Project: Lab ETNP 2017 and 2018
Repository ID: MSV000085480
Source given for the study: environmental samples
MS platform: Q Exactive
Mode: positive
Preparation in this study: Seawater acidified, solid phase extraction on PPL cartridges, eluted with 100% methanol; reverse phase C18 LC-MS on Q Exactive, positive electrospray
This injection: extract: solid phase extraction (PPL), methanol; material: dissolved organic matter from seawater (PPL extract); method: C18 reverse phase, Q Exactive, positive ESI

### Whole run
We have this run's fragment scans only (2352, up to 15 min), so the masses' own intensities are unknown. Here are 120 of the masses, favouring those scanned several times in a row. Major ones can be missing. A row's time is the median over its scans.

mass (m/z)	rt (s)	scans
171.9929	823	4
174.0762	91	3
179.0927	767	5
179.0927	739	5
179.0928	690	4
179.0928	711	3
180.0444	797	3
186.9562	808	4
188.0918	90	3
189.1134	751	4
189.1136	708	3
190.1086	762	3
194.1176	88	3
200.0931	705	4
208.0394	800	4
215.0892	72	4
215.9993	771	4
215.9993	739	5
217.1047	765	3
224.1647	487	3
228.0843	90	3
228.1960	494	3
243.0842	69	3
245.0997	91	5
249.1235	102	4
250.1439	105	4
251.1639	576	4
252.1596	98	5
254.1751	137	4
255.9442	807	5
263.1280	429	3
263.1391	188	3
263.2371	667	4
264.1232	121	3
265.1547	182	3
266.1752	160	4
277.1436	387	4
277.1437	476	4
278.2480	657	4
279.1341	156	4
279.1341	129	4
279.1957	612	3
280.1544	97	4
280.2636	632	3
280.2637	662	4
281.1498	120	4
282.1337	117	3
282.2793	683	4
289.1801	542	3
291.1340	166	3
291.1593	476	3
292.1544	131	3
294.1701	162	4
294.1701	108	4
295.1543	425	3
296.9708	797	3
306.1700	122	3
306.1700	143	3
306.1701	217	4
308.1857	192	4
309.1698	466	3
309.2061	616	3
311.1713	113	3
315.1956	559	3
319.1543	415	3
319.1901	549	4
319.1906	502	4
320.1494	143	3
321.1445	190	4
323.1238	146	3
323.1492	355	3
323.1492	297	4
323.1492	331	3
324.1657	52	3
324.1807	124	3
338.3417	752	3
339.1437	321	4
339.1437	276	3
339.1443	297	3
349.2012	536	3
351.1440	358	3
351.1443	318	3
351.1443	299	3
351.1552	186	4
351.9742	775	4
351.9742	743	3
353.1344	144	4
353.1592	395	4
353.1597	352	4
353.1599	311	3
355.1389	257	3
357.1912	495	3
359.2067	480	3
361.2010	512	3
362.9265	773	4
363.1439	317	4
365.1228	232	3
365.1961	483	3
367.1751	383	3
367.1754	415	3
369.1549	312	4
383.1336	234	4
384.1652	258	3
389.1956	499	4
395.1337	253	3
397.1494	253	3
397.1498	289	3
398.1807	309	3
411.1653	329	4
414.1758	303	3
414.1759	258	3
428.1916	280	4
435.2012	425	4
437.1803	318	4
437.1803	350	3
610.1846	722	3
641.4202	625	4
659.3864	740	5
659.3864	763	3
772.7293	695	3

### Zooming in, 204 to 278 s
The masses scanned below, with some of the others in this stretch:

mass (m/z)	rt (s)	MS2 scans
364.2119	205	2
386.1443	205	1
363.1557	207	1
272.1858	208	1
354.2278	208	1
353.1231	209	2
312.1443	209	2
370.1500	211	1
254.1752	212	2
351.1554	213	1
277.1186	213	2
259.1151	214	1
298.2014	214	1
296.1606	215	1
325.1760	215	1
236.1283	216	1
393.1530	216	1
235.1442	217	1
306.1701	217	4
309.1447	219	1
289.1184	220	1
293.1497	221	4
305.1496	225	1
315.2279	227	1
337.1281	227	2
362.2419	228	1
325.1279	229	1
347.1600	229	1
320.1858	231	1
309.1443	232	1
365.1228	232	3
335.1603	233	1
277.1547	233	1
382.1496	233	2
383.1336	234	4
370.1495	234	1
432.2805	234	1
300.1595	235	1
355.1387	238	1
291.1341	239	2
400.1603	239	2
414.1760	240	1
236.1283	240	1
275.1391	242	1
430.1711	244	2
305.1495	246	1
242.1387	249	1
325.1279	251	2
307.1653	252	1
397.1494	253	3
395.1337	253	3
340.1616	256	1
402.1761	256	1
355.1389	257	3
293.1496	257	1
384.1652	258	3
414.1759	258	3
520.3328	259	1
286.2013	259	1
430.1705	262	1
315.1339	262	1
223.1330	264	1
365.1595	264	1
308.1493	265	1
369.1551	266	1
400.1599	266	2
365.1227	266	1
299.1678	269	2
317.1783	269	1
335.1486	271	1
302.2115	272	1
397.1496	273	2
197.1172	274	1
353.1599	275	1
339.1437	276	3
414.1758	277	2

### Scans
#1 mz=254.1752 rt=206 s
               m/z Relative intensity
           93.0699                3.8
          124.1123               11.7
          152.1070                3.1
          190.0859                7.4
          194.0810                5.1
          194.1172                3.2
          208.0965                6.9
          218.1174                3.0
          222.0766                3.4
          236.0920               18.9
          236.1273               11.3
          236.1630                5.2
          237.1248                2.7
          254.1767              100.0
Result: Composition C14H24NO3+; not identified further.

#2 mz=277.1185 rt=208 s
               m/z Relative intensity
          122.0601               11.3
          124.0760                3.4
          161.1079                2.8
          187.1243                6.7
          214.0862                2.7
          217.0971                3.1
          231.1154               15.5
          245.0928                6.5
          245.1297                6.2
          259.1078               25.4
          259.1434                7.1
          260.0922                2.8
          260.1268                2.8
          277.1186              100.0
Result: Likely formula C14H16N2O4 ([M+H]+, ion C14H17N2O4+).
Fragment ions: 122.0601 C7H8NO+; 124.0760 C7H10NO+; 161.1079 C10H13N2+; 214.0862 C13H12NO2+ (CH5NO2 lost); 217.0971 C12H13N2O2+ (C2H4O2 lost); 245.0928 C13H13N2O3+ (CH4O lost); 259.1078 C14H15N2O3+ (H2O lost); 260.0922 C14H14NO4+ (NH3 lost); 277.1186 C14H17N2O4+ precursor

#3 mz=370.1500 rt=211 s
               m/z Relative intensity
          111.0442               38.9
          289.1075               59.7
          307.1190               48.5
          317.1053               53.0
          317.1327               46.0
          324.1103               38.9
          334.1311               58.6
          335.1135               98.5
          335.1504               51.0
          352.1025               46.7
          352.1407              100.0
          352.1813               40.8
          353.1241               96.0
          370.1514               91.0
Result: Composition C17H24NO8+; not identified further. This scan alone may not settle the call.

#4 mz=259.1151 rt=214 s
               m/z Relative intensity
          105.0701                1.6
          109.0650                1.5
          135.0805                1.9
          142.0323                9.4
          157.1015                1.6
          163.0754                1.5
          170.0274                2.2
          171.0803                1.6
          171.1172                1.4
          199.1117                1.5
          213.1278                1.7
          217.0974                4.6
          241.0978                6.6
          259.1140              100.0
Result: Composition C10H20NaO6+; not identified further. Another ion of the same compound would help confirm this.

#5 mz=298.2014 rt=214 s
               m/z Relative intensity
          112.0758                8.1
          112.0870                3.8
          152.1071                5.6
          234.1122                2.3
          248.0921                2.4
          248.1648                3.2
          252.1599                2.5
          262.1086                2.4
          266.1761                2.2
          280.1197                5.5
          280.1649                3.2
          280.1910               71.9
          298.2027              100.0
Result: Likely formula C16H27NO4 ([M+H]+, ion C16H28NO4+).
Fragment ions: 112.0758 C6H10NO+; 152.1071 C9H14NO+; 248.1648 C15H22NO2+; 280.1910 C16H26NO3+ (H2O lost); 298.2027 C16H28NO4+ precursor

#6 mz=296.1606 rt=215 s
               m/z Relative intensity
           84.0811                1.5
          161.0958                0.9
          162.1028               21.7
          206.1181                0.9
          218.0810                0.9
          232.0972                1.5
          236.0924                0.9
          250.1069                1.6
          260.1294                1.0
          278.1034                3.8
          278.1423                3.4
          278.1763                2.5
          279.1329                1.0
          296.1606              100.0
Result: Likely formula C14H21N3O4 ([M+H]+, ion C14H22N3O4+). This scan alone may not settle the call.
Fragment ions: 84.0811 C5H10N+; 161.0958 C11H13O+; 162.1028 C9H12N3+; 206.1181 C12H16NO2+ (C2H6N2O2 lost); 218.0810 C12H12NO3+; 232.0972 C13H14NO3+; 236.0924 C12H14NO4+ (C2H8N2 lost); 250.1069 C13H16NO4+ (CH6N2 lost); 296.1606 C14H22N3O4+ precursor
Ranked candidates for C14H21N3O4 [M+H]+: Cc1cc2nc(N)n(CC(O)C(O)C(O)CO)c2cc1C (in silico): 0.17; something else: 0.83

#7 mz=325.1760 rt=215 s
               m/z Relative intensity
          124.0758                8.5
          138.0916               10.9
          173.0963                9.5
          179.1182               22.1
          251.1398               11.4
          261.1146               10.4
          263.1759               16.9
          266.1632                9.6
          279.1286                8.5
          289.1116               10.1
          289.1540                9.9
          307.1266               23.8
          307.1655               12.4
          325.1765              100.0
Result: Likely calcium adduct ion: CaC10H29N4O5+.

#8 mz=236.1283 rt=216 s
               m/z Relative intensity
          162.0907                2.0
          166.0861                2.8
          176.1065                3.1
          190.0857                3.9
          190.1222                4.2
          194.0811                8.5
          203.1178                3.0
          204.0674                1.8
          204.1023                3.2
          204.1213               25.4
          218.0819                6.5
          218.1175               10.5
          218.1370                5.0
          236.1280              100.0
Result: Composition C13H18NO3+; not identified further. This scan alone may not settle the call.

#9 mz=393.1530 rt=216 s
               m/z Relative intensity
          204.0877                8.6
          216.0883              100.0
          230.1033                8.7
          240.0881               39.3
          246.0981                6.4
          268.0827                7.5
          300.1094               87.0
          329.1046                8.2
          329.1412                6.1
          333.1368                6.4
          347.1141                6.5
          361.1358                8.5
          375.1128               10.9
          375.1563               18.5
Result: Tentative composition C20H25O8+. This scan alone may not settle the call.

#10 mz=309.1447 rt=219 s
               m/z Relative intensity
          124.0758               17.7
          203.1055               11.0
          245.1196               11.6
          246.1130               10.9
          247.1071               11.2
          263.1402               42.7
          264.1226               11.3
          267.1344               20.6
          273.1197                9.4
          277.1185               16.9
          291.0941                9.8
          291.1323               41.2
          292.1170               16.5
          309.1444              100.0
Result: Composition C15H21N2O5+; not identified further.
Fragment ions: 124.0758 C7H10NO+; 246.1130 C14H16NO3+ (CH5NO2 lost); 247.1071 C13H15N2O3+ (C2H6O2 lost); 263.1402 C14H19N2O3+ (CH2O2 lost); 264.1226 C14H18NO4+ (CH3NO lost); 267.1344 C13H19N2O4+ (C2H2O lost); 277.1185 C14H17N2O4+ (CH4O lost); 309.1444 C15H21N2O5+ precursor

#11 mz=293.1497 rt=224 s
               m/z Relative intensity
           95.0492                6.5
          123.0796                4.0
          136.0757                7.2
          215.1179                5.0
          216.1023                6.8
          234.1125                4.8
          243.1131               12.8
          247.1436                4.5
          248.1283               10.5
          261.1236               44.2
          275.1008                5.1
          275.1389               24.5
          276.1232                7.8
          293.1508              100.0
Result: Composition C15H21N2O4+; not identified further.
Fragment ions: 95.0492 C6H7O+; 123.0796 C8H11O+; 136.0757 C8H10NO+; 215.1179 C13H15N2O+ (C2H6O3 lost); 216.1023 C13H14NO2+ (C2H7NO2 lost); 234.1125 C13H16NO3+ (C2H5NO lost); 243.1131 C14H15N2O2+; 247.1436 C14H19N2O2+ (CH2O2 lost); 248.1283 C14H18NO3+ (CH3NO lost); 261.1236 C14H17N2O3+ (CH4O lost); 275.1389 C15H19N2O3+ (H2O lost); 276.1232 C15H18NO4+ (NH3 lost); 293.1508 C15H21N2O4+ precursor
Ranked candidates for C15H20N2O4 [M+H]+: Epiderstatin, CC1CC(C)C(O)=NC1=CC(=O)CC1CC(=O)N=C(O)C1: 0.05; Bripiodionen, CC(C)C1OC(=C2C(=O)C(CC(N)=O)N=C2O)C=CC1C: 0.05; something else: 0.90

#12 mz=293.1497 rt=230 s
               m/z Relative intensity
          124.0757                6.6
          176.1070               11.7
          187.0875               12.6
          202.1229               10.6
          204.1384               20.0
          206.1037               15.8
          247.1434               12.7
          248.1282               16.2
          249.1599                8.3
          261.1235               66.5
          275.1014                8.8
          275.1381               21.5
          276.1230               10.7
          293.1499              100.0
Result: Composition C15H21N2O4+; not identified further.
Fragment ions: 124.0757 C7H10NO+; 176.1070 C11H14NO+; 187.0875 C11H11N2O+; 202.1229 C13H16NO+ (C2H5NO3 lost); 204.1384 C13H18NO+ (C2H3NO3 lost); 247.1434 C14H19N2O2+ (CH2O2 lost); 248.1282 C14H18NO3+ (CH3NO lost); 249.1599 C14H21N2O2+ (CO2 lost); 261.1235 C14H17N2O3+ (CH4O lost); 276.1230 C15H18NO4+ (NH3 lost); 293.1499 C15H21N2O4+ precursor

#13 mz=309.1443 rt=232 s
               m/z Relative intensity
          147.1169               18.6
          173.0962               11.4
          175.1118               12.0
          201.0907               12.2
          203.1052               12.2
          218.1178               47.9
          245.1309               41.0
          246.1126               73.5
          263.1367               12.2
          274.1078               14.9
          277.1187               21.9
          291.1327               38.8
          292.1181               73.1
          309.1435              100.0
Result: Composition C15H21N2O5+; not identified further.
Fragment ions: 147.1169 C11H15+; 173.0962 C12H13O+; 175.1118 C12H15O+; 201.0907 C13H13O2+; 218.1178 C13H16NO2+ (C2H5NO3 lost); 246.1126 C14H16NO3+ (CH5NO2 lost); 274.1078 C15H16NO4+ (H2O + NH3 lost); 277.1187 C14H17N2O4+ (CH4O lost); 292.1181 C15H18NO5+ (NH3 lost); 309.1435 C15H21N2O5+ precursor

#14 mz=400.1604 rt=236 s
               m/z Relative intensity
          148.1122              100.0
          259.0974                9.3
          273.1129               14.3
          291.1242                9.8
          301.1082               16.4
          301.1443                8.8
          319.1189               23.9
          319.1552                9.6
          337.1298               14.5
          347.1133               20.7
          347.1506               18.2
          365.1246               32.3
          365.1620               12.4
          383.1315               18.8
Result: Composition C18H26NO9+; not identified further.
Fragment ions: 259.0974 C15H15O4+; 273.1129 C16H17O4+; 301.1082 C17H17O5+; 319.1189 C17H19O6+; 347.1133 C18H19O7+ (2 H2O + NH3 lost)

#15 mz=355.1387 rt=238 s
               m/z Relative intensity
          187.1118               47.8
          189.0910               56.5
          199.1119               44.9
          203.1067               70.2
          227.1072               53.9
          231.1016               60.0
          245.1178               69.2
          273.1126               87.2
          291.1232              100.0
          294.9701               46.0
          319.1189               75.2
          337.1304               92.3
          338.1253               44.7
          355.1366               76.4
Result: Likely formula C17H22O8 ([M+H]+, ion C17H23O8+).
Fragment ions: 187.1118 C13H15O+; 189.0910 C12H13O2+; 199.1119 C14H15O+; 203.1067 C13H15O2+; 227.1072 C15H15O2+; 231.1016 C14H15O3+; 245.1178 C15H17O3+; 273.1126 C16H17O4+; 291.1232 C16H19O5+ (CH2O2 + H2O lost); 319.1189 C17H19O6+ (2 H2O lost); 355.1366 C17H23O8+ precursor

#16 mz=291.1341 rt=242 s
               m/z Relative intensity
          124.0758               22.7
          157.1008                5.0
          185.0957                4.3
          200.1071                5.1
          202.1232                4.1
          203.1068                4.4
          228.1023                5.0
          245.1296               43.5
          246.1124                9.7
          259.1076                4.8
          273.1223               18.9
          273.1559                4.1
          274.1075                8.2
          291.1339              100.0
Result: Composition C15H19N2O4+; not identified further.
Fragment ions: 124.0758 C7H10NO+; 157.1008 C12H13+; 185.0957 C13H13O+; 200.1071 C13H14NO+ (C2H5NO3 lost); 202.1232 C13H16NO+ (C2H3NO3 lost); 203.1068 C13H15O2+ (C2H4N2O2 lost); 228.1023 C14H14NO2+ (CH5NO2 lost); 245.1296 C14H17N2O2+ (CH2O2 lost); 246.1124 C14H16NO3+ (CH3NO lost); 259.1076 C14H15N2O3+ (CH4O lost); 274.1075 C15H16NO4+ (NH3 lost); 291.1339 C15H19N2O4+ precursor

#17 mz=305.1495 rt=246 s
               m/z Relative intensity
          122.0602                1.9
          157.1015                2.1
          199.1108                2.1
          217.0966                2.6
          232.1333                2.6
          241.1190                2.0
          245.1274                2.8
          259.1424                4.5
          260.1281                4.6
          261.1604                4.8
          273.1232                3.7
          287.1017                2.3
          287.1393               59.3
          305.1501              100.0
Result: Likely formula C16H20N2O4 ([M+H]+, ion C16H21N2O4+).
Fragment ions: 217.0966 C12H13N2O2+ (C4H8O2 lost); 232.1333 C14H18NO2+ (C2H3NO2 lost); 260.1281 C15H18NO3+ (CH3NO lost); 261.1604 C15H21N2O2+ (CO2 lost); 273.1232 C15H17N2O3+ (CH4O lost); 287.1393 C16H19N2O3+ (H2O lost); 305.1501 C16H21N2O4+ precursor

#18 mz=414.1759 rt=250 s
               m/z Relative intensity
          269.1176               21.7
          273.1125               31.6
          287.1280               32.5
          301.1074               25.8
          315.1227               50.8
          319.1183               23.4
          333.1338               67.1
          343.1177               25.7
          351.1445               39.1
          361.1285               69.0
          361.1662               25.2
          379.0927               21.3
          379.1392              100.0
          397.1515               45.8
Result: Likely formula C19H24O9 ([M+NH4]+, ion C19H28NO9+).
Fragment ions: 269.1176 C17H17O3+; 273.1125 C16H17O4+; 287.1280 C17H19O4+; 301.1074 C17H17O5+; 315.1227 C18H19O5+; 319.1183 C17H19O6+; 333.1338 C18H21O6+; 343.1177 C19H19O6+; 351.1445 C18H23O7+ (CH5NO2 lost); 361.1285 C19H21O7+ (2 H2O + NH3 lost); 379.1392 C19H23O8+ (H2O + NH3 lost)

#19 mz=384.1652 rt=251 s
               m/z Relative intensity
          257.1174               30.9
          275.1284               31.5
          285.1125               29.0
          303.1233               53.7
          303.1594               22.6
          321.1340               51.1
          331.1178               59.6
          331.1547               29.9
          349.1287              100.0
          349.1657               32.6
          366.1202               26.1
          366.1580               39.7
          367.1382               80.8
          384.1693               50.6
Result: Likely formula C18H22O8 ([M+NH4]+, ion C18H26NO8+).
Fragment ions: 257.1174 C16H17O3+; 275.1284 C16H19O4+; 285.1125 C17H17O4+; 303.1233 C17H19O5+; 321.1340 C17H21O6+ (CH5NO2 lost); 331.1178 C18H19O6+ (2 H2O + NH3 lost); 349.1287 C18H21O7+ (H2O + NH3 lost); 367.1382 C18H23O8+ (NH3 lost); 384.1693 C18H26NO8+ precursor

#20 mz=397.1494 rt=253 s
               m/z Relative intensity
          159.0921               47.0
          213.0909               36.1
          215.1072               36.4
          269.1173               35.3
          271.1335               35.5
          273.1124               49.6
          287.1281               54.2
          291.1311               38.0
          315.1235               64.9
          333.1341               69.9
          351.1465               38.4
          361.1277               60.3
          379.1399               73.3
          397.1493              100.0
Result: Likely formula C19H24O9 ([M+H]+, ion C19H25O9+).
Fragment ions: 213.0909 C14H13O2+; 215.1072 C14H15O2+; 269.1173 C17H17O3+; 271.1335 C17H19O3+; 273.1124 C16H17O4+; 287.1281 C17H19O4+; 315.1235 C18H19O5+; 333.1341 C18H21O6+ (CH2O2 + H2O lost); 361.1277 C19H21O7+ (2 H2O lost); 379.1399 C19H23O8+ (H2O lost); 397.1493 C19H25O9+ precursor

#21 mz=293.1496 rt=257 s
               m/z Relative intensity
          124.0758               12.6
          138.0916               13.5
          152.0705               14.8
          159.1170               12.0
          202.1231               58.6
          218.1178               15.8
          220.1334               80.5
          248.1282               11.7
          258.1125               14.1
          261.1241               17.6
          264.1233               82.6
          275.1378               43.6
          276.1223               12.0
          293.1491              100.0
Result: Likely formula C15H20N2O4 ([M+H]+, ion C15H21N2O4+).
Fragment ions: 124.0758 C7H10NO+; 138.0916 C8H12NO+; 152.0705 C8H10NO2+; 159.1170 C12H15+; 202.1231 C13H16NO+ (C2H5NO3 lost); 218.1178 C13H16NO2+ (C2H5NO2 lost); 220.1334 C13H18NO2+ (C2H3NO2 lost); 248.1282 C14H18NO3+ (CH3NO lost); 258.1125 C15H16NO3+ (H2O + NH3 lost); 261.1241 C14H17N2O3+ (CH4O lost); 264.1233 C14H18NO4+ (CH3N lost); 276.1223 C15H18NO4+ (NH3 lost); 293.1491 C15H21N2O4+ precursor

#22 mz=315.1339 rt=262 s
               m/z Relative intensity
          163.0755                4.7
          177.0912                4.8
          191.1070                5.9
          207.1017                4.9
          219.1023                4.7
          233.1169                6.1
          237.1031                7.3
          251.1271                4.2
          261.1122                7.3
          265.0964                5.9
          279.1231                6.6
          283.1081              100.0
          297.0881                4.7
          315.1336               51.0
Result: Likely formula C17H18N2O4 ([M+H]+, ion C17H19N2O4+).
Fragment ions: 163.0755 C10H11O2+; 177.0912 C11H13O2+; 191.1070 C12H15O2+; 207.1017 C12H15O3+; 219.1023 C13H15O3+ (C4H4N2O lost); 233.1169 C14H17O3+ (C3H2N2O lost); 237.1031 C15H13N2O+ (C2H6O3 lost); 261.1122 C15H17O4+ (C2H2N2 lost); 283.1081 C16H15N2O3+ (CH4O lost); 315.1336 C17H19N2O4+ precursor

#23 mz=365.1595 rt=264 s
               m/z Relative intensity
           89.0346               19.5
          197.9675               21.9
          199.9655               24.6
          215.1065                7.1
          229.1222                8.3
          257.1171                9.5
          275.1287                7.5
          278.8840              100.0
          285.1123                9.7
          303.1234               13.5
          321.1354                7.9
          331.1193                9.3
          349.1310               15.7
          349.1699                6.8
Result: Likely formula C19H24O7 ([M+H]+, ion C19H25O7+). Much of the strong signal is not assigned to this ion.

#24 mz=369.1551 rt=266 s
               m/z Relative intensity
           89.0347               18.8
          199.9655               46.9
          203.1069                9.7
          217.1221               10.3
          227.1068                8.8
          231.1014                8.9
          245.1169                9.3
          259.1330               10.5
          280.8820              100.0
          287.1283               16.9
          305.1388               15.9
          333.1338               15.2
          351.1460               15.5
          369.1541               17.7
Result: Likely formula C18H24O8 ([M+H]+, ion C18H25O8+).

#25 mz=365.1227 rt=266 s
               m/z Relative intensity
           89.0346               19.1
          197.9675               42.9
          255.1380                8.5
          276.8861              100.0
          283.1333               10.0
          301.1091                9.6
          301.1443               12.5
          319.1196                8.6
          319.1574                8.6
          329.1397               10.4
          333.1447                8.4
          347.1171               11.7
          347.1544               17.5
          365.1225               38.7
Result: Tentative composition C18H21O8+. This scan alone may not settle the call. Much of the strong signal is not assigned to this ion.

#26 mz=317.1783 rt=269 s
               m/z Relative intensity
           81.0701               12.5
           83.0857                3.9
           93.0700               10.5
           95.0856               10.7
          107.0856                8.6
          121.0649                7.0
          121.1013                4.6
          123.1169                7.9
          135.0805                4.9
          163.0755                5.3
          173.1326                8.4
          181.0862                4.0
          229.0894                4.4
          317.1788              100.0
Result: Formula candidates: C16H29O4S+ 0.53. If right, neutral C16H28O4S, [M+H]+. Assuming C16H29O4S+: peaks explained: 229.0894 C11H17O3S+, 181.0862 C10H13O3+, 173.1326 C13H17+, 163.0755 C10H11O2+, 135.0805 C9H11O+, 123.1169 C9H15+, 121.1013 C9H13+, 121.0649 C8H9O+, 107.0856 C8H11+, 95.0856 C7H11+, 93.0700 C7H9+, 83.0857 C6H11+, 81.0701 C6H9+. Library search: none.

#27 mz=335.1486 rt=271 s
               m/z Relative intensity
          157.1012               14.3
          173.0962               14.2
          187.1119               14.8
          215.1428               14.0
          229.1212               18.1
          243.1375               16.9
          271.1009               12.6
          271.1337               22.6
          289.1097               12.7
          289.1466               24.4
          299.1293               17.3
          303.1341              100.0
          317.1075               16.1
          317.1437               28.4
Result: Precursor loses CH2O2 + H2O to 271.1337, C6H10O5 to 173.0962. Low-mass fragments fit 157.1012 C12H13+. Formula: undetermined. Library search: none.

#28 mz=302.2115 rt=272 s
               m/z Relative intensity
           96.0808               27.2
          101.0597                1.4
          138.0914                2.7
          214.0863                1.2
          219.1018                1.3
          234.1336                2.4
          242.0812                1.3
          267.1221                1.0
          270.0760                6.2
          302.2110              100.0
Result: Tentative composition C19H28NO2+.
Fragment ions: 96.0808 C6H10N+; 101.0597 C5H9O2+; 138.0914 C8H12NO+; 302.2110 C19H28NO2+ precursor

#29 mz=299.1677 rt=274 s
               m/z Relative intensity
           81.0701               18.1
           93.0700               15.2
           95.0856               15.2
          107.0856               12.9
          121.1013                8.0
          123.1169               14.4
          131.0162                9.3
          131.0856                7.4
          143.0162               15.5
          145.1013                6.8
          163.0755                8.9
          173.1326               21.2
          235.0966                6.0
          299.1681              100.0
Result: Tentative composition C16H27O3S+. This scan alone may not settle the call.
Fragment ions: 81.0701 C6H9+; 93.0700 C7H9+; 95.0856 C7H11+; 107.0856 C8H11+; 121.1013 C9H13+; 123.1169 C9H15+; 131.0162 C5H7O2S+; 131.0856 C10H11+; 143.0162 C6H7O2S+; 145.1013 C11H13+; 163.0755 C10H11O2+; 173.1326 C13H17+; 299.1681 C16H27O3S+ precursor

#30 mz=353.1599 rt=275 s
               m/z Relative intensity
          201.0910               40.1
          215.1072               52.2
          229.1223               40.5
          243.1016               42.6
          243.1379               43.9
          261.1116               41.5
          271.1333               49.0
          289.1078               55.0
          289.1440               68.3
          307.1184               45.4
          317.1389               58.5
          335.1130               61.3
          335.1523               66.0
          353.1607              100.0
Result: Tentative composition C18H25O7+.
Fragment ions: 201.0910 C13H13O2+; 215.1072 C14H15O2+; 229.1223 C15H17O2+; 243.1016 C15H15O3+; 243.1379 C16H19O2+; 261.1116 C15H17O4+ (C3H8O3 lost); 271.1333 C17H19O3+; 289.1078 C16H17O5+; 289.1440 C17H21O4+ (CH2O2 + H2O lost); 307.1184 C16H19O6+ (C2H6O lost); 317.1389 C18H21O5+ (2 H2O lost); 353.1607 C18H25O7+ precursor

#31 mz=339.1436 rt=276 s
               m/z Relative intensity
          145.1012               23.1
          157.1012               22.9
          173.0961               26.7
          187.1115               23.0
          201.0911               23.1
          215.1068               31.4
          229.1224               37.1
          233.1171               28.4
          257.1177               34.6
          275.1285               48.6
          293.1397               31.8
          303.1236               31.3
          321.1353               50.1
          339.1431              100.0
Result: Likely formula C17H22O7 ([M+H]+, ion C17H23O7+).
Fragment ions: 145.1012 C11H13+; 157.1012 C12H13+; 173.0961 C12H13O+; 187.1115 C13H15O+; 201.0911 C13H13O2+; 215.1068 C14H15O2+; 229.1224 C15H17O2+; 233.1171 C14H17O3+; 257.1177 C16H17O3+; 275.1285 C16H19O4+ (CH2O2 + H2O lost); 303.1236 C17H19O5+ (2 H2O lost); 339.1431 C17H23O7+ precursor

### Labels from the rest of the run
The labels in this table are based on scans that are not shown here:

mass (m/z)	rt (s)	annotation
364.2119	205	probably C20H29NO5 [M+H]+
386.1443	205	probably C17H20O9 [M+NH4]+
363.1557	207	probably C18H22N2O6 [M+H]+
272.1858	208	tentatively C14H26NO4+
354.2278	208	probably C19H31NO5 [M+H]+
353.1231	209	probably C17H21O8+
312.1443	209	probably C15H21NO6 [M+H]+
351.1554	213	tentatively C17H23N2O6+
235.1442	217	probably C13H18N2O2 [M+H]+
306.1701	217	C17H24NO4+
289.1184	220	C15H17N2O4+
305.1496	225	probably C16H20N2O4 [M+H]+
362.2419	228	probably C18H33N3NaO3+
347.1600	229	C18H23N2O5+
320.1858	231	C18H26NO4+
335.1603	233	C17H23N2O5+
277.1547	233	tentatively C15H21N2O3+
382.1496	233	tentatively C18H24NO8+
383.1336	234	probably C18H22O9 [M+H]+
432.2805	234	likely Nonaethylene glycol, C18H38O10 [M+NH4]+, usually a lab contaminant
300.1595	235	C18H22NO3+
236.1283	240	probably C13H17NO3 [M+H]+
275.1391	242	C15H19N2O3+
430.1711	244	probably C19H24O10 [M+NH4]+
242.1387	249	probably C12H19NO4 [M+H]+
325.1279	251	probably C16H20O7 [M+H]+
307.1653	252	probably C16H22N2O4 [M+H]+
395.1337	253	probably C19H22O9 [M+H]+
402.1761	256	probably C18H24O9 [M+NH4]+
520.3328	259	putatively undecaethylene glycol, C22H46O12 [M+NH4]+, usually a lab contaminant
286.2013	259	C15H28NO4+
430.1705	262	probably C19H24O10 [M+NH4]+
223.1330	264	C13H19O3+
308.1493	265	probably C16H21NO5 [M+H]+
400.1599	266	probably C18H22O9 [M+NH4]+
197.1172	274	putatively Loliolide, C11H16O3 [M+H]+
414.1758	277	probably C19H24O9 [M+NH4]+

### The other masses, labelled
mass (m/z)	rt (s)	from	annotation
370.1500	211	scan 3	probably C17H24NO8+
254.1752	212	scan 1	probably C14H24NO3+
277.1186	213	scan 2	probably C14H16N2O4 [M+H]+
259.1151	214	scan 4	probably C10H20NaO6+
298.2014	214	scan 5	probably C16H27NO4 [M+H]+
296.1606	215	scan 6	probably C14H21N3O4 [M+H]+
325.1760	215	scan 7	probably a calcium adduct ion
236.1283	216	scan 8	probably C13H18NO3+
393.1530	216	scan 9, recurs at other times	tentatively C20H25O8+ (perhaps background, or a peak's tail)
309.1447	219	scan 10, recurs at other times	C15H21N2O5+ (perhaps background, or a peak's tail)
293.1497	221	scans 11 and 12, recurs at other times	C15H21N2O4+ (perhaps background, or a peak's tail)
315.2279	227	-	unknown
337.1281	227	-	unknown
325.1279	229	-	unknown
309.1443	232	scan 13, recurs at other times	C15H21N2O5+ (perhaps background, or a peak's tail)
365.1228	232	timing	probably [M+H-H2O]+ of the molecule that gives 383.1336 (C18H22O9)
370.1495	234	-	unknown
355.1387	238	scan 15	probably C17H22O8 [M+H]+
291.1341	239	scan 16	C15H19N2O4+
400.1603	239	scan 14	C18H26NO9+
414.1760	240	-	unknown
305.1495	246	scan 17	probably C16H20N2O4 [M+H]+
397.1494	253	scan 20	probably C19H24O9 [M+H]+
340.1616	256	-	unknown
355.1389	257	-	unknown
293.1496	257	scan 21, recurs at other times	probably C15H20N2O4 [M+H]+ (perhaps background, or a peak's tail)
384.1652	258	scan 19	probably C18H22O8 [M+NH4]+
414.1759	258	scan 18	probably C19H24O9 [M+NH4]+
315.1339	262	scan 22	probably C17H18N2O4 [M+H]+
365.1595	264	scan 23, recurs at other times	probably C19H24O7 [M+H]+ (the spectrum may be mixed) (perhaps background, or a peak's tail)
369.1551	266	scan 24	probably C18H24O8 [M+H]+
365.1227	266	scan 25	tentatively C18H21O8+ (the spectrum may be mixed)
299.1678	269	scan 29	tentatively C16H27O3S+
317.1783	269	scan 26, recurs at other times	unknown (perhaps background, or a peak's tail)
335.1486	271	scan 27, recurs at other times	unknown (perhaps background, or a peak's tail)
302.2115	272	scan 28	tentatively C19H28NO2+
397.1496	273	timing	probably [M+H]+ of the molecule that gives 414.1758 (C19H24O9)
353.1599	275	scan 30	tentatively C18H25O7+
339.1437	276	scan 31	probably C17H22O7 [M+H]+

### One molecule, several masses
- At 234 s, 2 masses probably come from one molecule, C18H22O9: 383.1336 [M+H]+ and 365.1228 [M+H-H2O]+.
- At 277 s, 2 masses probably come from one molecule, C19H24O9: 414.1758 [M+NH4]+ and 397.1496 [M+H]+.